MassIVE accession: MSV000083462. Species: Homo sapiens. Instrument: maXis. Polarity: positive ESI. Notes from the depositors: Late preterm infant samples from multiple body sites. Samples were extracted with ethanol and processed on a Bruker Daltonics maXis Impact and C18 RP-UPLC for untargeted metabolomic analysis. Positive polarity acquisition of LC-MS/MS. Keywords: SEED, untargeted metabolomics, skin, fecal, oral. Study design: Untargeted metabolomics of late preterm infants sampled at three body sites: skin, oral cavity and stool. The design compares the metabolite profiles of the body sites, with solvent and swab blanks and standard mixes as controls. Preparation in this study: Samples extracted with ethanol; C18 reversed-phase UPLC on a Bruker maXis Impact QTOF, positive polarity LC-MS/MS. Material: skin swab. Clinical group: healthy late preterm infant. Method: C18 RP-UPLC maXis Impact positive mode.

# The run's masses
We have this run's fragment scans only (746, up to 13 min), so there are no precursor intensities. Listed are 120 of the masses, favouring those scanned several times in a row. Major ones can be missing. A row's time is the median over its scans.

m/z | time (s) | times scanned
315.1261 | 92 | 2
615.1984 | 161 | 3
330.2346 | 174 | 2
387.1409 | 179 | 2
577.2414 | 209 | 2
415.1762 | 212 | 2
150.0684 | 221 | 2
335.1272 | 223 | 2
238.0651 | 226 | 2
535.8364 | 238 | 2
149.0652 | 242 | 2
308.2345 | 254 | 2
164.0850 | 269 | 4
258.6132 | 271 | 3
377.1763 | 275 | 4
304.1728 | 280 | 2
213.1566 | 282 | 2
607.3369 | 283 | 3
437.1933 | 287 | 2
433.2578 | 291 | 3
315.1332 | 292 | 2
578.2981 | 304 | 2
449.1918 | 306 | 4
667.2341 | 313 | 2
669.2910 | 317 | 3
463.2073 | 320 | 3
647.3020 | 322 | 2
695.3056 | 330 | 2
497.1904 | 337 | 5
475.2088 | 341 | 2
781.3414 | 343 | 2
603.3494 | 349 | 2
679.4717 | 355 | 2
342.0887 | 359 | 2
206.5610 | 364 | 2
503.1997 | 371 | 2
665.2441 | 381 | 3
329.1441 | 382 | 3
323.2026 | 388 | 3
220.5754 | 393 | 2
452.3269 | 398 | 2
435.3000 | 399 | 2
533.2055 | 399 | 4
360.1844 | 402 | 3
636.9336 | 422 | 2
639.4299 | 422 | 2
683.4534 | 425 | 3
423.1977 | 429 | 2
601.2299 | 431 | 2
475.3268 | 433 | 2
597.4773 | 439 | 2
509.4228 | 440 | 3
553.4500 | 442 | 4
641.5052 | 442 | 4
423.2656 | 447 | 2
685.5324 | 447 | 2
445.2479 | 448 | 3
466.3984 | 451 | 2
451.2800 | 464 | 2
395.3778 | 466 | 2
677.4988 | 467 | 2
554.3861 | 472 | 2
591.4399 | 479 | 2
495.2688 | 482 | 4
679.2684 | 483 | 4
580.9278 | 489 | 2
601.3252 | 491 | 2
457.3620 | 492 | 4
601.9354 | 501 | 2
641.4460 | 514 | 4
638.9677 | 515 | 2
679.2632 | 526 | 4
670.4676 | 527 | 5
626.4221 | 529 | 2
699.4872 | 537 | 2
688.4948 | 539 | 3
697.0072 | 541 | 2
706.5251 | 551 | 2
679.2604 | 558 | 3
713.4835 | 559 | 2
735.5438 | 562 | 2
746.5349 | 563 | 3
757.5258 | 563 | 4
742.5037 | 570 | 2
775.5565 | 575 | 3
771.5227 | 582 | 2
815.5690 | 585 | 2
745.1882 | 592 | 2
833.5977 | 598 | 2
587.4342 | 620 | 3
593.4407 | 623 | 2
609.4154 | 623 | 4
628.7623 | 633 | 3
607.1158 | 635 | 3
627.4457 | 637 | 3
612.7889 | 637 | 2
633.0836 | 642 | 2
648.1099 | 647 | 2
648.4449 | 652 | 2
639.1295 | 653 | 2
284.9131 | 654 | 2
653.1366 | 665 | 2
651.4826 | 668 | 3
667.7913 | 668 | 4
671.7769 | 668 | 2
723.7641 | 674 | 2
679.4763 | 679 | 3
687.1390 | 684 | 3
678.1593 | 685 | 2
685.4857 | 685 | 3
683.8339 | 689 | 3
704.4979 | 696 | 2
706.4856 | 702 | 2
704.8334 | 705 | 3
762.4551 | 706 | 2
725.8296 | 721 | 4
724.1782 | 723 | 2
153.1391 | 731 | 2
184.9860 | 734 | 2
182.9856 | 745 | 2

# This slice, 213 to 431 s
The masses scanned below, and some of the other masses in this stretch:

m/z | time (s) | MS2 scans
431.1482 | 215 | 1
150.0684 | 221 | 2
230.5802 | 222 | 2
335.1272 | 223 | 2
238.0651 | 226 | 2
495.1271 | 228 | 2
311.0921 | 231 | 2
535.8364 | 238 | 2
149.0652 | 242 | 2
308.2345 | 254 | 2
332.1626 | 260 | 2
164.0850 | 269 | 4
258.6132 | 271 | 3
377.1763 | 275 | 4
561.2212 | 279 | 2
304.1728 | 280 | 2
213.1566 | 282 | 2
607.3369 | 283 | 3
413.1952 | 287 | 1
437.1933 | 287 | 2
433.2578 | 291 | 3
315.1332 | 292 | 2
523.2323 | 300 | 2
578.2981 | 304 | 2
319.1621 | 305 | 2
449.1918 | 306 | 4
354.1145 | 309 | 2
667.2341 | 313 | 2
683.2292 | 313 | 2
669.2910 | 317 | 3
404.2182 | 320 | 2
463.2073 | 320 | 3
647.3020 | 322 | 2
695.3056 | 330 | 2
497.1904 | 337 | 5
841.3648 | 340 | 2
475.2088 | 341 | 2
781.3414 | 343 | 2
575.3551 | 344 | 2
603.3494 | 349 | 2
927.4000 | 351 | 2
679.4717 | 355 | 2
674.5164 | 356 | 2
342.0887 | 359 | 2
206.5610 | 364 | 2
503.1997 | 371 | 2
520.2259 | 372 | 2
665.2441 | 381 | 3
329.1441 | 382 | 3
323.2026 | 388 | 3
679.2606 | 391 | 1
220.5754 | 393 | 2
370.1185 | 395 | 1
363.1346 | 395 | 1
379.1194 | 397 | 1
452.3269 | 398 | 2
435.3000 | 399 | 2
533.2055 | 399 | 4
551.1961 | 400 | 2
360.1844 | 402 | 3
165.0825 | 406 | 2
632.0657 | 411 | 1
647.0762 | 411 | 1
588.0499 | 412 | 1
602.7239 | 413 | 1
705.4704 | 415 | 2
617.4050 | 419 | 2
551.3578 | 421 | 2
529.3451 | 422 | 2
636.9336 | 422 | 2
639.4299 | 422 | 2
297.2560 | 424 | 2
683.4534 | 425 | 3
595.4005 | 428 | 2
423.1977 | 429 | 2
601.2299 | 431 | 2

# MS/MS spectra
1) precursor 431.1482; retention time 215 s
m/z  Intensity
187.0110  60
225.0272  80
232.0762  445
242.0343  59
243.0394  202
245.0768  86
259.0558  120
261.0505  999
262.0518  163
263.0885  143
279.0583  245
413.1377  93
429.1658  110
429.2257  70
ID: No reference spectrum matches. Formula candidates: C18H27N2O8S+, score 0.20.

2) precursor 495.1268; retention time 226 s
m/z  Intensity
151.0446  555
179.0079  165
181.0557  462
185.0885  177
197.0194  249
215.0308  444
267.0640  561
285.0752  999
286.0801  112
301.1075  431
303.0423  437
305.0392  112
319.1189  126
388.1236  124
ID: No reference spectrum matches. Formula candidates: C22H27N2O7S2+, score 0.12.

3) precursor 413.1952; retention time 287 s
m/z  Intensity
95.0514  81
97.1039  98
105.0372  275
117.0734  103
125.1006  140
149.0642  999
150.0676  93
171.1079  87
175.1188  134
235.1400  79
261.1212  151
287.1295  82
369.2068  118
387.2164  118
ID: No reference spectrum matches. No confident formula. Neutral losses: CO2 to 369.2068.

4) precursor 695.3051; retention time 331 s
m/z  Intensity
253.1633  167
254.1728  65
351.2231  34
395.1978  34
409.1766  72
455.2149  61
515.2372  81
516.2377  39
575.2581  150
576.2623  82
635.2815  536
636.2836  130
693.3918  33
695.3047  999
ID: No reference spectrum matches. No confident formula. Neutral losses: C2H4O2 to 635.2815, C6H12O6 to 515.2372.

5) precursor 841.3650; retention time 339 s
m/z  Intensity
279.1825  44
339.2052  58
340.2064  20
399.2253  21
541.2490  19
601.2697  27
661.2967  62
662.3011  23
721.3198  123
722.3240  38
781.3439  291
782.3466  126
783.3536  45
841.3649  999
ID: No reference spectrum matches. No confident formula. Neutral losses: C2H4O2 to 781.3439, C6H12O6 to 661.2967.

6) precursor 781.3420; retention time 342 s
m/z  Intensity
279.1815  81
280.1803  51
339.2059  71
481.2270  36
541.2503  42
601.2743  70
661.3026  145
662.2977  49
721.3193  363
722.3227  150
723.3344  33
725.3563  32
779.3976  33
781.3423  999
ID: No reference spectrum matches. No confident formula. Neutral losses: C2H4O2 to 721.3193, C6H12O6 to 601.2743.

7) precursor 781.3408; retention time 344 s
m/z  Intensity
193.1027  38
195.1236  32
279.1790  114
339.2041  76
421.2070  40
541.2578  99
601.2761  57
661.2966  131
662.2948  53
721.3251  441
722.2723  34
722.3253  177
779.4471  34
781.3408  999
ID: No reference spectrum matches. No confident formula. Neutral losses: C2H4O2 to 721.3251, C6H12O6 to 601.2761.

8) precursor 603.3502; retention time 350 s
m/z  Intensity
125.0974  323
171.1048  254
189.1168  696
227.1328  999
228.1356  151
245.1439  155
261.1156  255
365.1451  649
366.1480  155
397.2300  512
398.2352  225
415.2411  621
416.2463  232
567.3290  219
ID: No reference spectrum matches. No confident formula. Neutral losses: 2 H2O to 567.3290.

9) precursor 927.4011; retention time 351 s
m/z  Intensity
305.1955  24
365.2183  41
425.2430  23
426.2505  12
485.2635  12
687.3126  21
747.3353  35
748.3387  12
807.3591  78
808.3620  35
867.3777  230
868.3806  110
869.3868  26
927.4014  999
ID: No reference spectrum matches. No confident formula. Neutral losses: C2H4O2 to 867.3777, C6H12O6 to 747.3353.

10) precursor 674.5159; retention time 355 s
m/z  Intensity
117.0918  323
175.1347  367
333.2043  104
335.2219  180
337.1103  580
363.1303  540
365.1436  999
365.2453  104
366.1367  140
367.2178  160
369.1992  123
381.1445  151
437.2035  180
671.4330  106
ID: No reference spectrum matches. Formula candidates: C37H73NO7P+, score 0.25.

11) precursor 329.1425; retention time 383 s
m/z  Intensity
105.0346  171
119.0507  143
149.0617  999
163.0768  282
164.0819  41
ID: [M+H]+ of C19H20O5; best candidate, uncertain: 2-(2-benzoyloxyethoxy)ethyl 4-methylbenzoate, Cc1ccc(C(=O)OCCOCCOC(=O)c2ccccc2)cc1. Class: Benzene and substituted derivatives.
Ranked candidates for C19H20O5 [M+H]+:
2-(2-benzoyloxyethoxy)ethyl 4-methylbenzoate, Cc1ccc(C(=O)OCCOCCOC(=O)c2ccccc2)cc1 (0.60)
something else (0.40)
Fragment ions:
105.0346: C7H5O+
119.0507: C8H7O+
149.0617: C9H9O2+ loss of C10H12O3
163.0768: C10H11O2+ loss of C9H10O3

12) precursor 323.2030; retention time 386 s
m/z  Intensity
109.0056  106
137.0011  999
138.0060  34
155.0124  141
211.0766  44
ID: [M+H]+ of C15H31O5P, probably butyl 3-dibutoxyphosphorylpropanoate, CCCCOC(=O)CCP(=O)(OCCCC)OCCCC. Class: Organic phosphonic acids and derivatives.
Ranked candidates for C15H31O5P [M+H]+:
butyl 3-dibutoxyphosphorylpropanoate, CCCCOC(=O)CCP(=O)(OCCCC)OCCCC (0.72)
something else (0.28)
Fragment ions:
109.0056: C2H6O3P+
137.0011: C3H6O4P+ loss of C12H26O

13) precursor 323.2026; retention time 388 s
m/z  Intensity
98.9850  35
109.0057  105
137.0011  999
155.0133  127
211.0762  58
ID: [M+H]+ of C15H31O5P, probably butyl 3-dibutoxyphosphorylpropanoate, CCCCOC(=O)CCP(=O)(OCCCC)OCCCC.
Ranked candidates for C15H31O5P [M+H]+:
butyl 3-dibutoxyphosphorylpropanoate, CCCCOC(=O)CCP(=O)(OCCCC)OCCCC (0.72)
something else (0.28)
Fragment ions:
109.0057: C2H6O3P+
137.0011: C3H6O4P+ loss of C12H26O

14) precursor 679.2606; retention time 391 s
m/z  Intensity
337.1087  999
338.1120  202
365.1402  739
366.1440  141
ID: Ion formula probably C38H40NaO10+. This ion alone may not settle the call.

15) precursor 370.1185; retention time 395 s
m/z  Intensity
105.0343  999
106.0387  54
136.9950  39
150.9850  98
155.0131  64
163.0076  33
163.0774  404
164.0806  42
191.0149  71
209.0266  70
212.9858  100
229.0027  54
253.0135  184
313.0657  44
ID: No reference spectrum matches. No confident formula.

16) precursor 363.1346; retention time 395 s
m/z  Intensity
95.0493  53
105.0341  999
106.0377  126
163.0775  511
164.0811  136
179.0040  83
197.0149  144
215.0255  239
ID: Ion formula probably C14H29KO6P+. This ion alone may not settle the call.
Fragment ions:
95.0493: C6H7O+
105.0341: C7H5O+
163.0775: C10H11O2+
215.0255: C7H13KO3P+ loss of C7H16O3

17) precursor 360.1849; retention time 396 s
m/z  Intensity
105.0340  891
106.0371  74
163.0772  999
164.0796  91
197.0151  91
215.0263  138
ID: Ion formula probably C20H26NO5+. This ion alone may not settle the call.
Fragment ions:
105.0340: C7H5O+
163.0772: C10H11O2+ loss of C10H15NO3

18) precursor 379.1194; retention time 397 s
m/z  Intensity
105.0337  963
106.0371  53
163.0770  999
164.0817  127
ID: Likely formula C20H20O6 ([M+Na]+, ion C20H20NaO6+). A better scan would help confirm this.
Fragment ions:
105.0337: C7H5O+
163.0770: C10H11O2+

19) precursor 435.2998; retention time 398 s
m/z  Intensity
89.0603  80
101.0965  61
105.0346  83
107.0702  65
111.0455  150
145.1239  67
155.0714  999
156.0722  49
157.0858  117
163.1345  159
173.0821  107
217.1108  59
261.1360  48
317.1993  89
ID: Ion formula probably C22H43O8+. This ion alone may not settle the call.
Fragment ions:
89.0603: C4H9O2+
101.0965: C6H13O+
105.0346: C7H5O+
107.0702: C4H11O3+
111.0455: C6H7O2+
145.1239: C8H17O2+
155.0714: C8H11O3+
157.0858: C8H13O3+
163.1345: C8H19O3+
173.0821: C8H13O4+
261.1360: C12H21O6+ loss of C10H22O2
317.1993: C16H29O6+ loss of C6H14O2

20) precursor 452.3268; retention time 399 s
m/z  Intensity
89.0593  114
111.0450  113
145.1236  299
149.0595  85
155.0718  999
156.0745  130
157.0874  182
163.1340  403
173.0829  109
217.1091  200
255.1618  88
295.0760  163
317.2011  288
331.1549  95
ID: [M+NH4]+ of C22H42O8; best candidate, uncertain: Bis[2-(2-butoxyethoxy)ethyl] hexandioate, CCCCOCCOCCOC(=O)CCCCC(=O)OCCOCCOCCCC.
Ranked candidates for C22H42O8 [M+NH4]+:
Bis[2-(2-butoxyethoxy)ethyl] hexandioate, CCCCOCCOCCOC(=O)CCCCC(=O)OCCOCCOCCCC (0.66)
bis[2-[2-(2-methylpropoxy)ethoxy]ethyl] hexanedioate, CC(C)COCCOCCOC(=O)CCCCC(=O)OCCOCCOCC(C)C (0.05)
something else (0.29)
Fragment ions:
89.0593: C4H9O2+
111.0450: C6H7O2+
145.1236: C8H17O2+
149.0595: C9H9O2+
155.0718: C8H11O3+
157.0874: C8H13O3+
163.1340: C8H19O3+
173.0829: C8H13O4+
217.1091: C10H17O5+

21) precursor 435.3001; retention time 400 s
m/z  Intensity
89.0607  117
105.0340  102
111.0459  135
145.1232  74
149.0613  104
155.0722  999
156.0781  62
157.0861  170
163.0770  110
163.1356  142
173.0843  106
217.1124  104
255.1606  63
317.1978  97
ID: Appears at about the same time as scan 20, and together they fit one molecule, C22H42O8, as [M+NH4]+ there and [M+H]+ here. So this ion is probably C22H43O8+.
Fragment ions:
89.0607: C4H9O2+
105.0340: C7H5O+
111.0459: C6H7O2+
145.1232: C8H17O2+
149.0613: C9H9O2+
155.0722: C8H11O3+
157.0861: C8H13O3+
163.0770: C10H11O2+
317.1978: C16H29O6+ loss of C6H14O2

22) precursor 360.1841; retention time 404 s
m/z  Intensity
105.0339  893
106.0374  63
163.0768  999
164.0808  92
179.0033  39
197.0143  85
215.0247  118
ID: Ion formula probably C20H26NO5+. This ion alone may not settle the call.
Fragment ions:
105.0339: C7H5O+
163.0768: C10H11O2+ loss of C10H15NO3

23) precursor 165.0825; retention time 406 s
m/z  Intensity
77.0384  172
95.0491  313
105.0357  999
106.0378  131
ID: Ion formula probably C10H11O2+. The selected precursor is its M+2 isotope peak.

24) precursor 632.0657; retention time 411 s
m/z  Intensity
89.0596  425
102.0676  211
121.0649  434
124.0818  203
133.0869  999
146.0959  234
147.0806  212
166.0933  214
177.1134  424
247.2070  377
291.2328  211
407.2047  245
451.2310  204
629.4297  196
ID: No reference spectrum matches. No confident formula. Fragments with one fitting formula: 89.0596 C4H9O2+.

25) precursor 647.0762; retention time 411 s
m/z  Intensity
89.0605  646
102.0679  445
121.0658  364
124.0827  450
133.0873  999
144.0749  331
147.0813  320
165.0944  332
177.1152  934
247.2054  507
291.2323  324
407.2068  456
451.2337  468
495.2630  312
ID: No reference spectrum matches. No confident formula. Fragments with one fitting formula: 89.0605 C4H9O2+.

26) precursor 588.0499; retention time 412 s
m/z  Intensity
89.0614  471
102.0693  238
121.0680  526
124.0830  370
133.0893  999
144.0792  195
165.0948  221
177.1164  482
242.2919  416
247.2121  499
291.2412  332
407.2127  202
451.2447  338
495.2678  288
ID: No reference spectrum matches. No confident formula. Fragments with one fitting formula: 89.0614 C4H9O2+.

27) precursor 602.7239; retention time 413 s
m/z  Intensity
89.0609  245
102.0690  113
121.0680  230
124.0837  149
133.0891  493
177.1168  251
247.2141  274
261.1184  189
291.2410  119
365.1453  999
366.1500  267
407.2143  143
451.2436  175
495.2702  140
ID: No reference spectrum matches. No confident formula. Fragments with one fitting formula: 89.0609 C4H9O2+.

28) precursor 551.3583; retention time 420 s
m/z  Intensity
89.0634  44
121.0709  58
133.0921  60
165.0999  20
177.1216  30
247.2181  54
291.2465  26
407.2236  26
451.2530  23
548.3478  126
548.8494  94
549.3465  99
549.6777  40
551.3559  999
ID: Ion formula probably C29H52NaO8+. This ion alone may not settle the call.

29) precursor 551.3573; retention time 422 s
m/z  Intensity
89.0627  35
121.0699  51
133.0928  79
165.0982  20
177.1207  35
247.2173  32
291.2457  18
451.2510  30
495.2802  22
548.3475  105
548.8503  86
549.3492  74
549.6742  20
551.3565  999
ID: Ion formula probably C29H52NaO8+. This ion alone may not settle the call.

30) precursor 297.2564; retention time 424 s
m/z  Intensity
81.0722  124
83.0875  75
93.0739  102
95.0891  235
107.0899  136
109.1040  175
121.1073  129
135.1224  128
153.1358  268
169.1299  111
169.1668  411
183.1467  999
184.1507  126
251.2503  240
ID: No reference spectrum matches. No confident formula. Neutral losses: CH2O2 to 251.2503. Fragments with one fitting formula: 83.0875 C6H11+.

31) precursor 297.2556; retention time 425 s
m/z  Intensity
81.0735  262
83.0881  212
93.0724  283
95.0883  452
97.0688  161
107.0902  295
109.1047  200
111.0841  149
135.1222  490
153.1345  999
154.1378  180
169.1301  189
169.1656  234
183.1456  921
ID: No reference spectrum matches. No confident formula.

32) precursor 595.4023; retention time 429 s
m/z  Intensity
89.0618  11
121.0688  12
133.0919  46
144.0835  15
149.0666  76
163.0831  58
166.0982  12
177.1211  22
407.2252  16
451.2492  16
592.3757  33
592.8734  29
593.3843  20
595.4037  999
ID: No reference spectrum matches. No confident formula. Fragments with one fitting formula: 89.0618 C4H9O2+.

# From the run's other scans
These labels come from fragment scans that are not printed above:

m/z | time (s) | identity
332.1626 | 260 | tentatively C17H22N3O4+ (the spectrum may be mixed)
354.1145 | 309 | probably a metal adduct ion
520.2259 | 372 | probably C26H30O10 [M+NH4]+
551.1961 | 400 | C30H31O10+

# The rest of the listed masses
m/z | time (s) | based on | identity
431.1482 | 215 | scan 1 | unknown
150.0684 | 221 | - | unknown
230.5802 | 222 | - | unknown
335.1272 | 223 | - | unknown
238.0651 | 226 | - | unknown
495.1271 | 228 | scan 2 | unknown
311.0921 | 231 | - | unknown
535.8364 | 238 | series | likely a PEG-type polymer or detergent, one of a series with steps of C2H4O
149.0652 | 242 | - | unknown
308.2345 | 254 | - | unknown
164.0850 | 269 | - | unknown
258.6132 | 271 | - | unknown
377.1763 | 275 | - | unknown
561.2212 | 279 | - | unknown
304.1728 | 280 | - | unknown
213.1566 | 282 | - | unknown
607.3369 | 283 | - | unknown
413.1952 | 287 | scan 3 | unknown
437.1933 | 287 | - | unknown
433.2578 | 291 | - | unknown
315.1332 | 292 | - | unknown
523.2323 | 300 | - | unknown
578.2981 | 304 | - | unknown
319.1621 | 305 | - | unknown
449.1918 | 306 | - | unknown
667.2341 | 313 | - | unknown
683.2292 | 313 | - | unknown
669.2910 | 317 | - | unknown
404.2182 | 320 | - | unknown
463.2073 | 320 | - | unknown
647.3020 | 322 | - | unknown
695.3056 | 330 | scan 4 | unknown
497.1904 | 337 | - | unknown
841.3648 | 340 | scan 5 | unknown
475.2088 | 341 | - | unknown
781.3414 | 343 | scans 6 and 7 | unknown
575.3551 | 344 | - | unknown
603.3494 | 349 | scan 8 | unknown
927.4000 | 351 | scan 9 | unknown
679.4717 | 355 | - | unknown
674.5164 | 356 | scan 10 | unknown
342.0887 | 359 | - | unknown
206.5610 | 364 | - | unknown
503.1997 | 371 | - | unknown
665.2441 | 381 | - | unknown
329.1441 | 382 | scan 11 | tentatively 2-(2-benzoyloxyethoxy)ethyl 4-methylbenzoate, C19H20O5 [M+H]+, usually a lab contaminant
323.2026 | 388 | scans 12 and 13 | likely butyl 3-dibutoxyphosphorylpropanoate, C15H31O5P [M+H]+, usually a lab contaminant
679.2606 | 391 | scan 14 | tentatively C38H40NaO10+
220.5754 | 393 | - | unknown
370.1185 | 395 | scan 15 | unknown
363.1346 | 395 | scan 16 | tentatively C14H29KO6P+
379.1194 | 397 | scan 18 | probably C20H20O6 [M+Na]+
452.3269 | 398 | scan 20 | tentatively Bis[2-(2-butoxyethoxy)ethyl] hexandioate, C22H42O8 [M+NH4]+, usually a lab contaminant
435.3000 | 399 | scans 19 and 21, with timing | probably [M+H]+ of the molecule that gives 452.3269 (tentatively Bis[2-(2-butoxyethoxy)ethyl] hexandioate), usually a lab contaminant
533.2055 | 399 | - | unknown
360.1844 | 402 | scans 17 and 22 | tentatively C20H26NO5+
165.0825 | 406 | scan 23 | perhaps an isotope peak of C10H11O2+
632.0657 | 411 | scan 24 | unknown
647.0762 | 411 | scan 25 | unknown
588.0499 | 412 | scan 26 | unknown
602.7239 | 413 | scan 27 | unknown
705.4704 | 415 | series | likely a PEG-type polymer or detergent, one of a series with steps of C2H4O
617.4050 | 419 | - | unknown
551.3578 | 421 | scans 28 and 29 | tentatively C29H52NaO8+
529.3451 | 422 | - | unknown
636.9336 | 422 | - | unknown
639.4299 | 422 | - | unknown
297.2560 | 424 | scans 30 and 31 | unknown
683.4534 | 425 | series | likely a PEG-type polymer or detergent, one of a series with steps of C2H4O
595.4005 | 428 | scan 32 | unknown
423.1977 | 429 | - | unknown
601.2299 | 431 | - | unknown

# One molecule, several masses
- At 398 s, 2 masses probably come from one molecule, tentatively Bis[2-(2-butoxyethoxy)ethyl] hexandioate (C22H42O8), usually a lab contaminant: 452.3269 [M+NH4]+ and 435.3000 [M+H]+.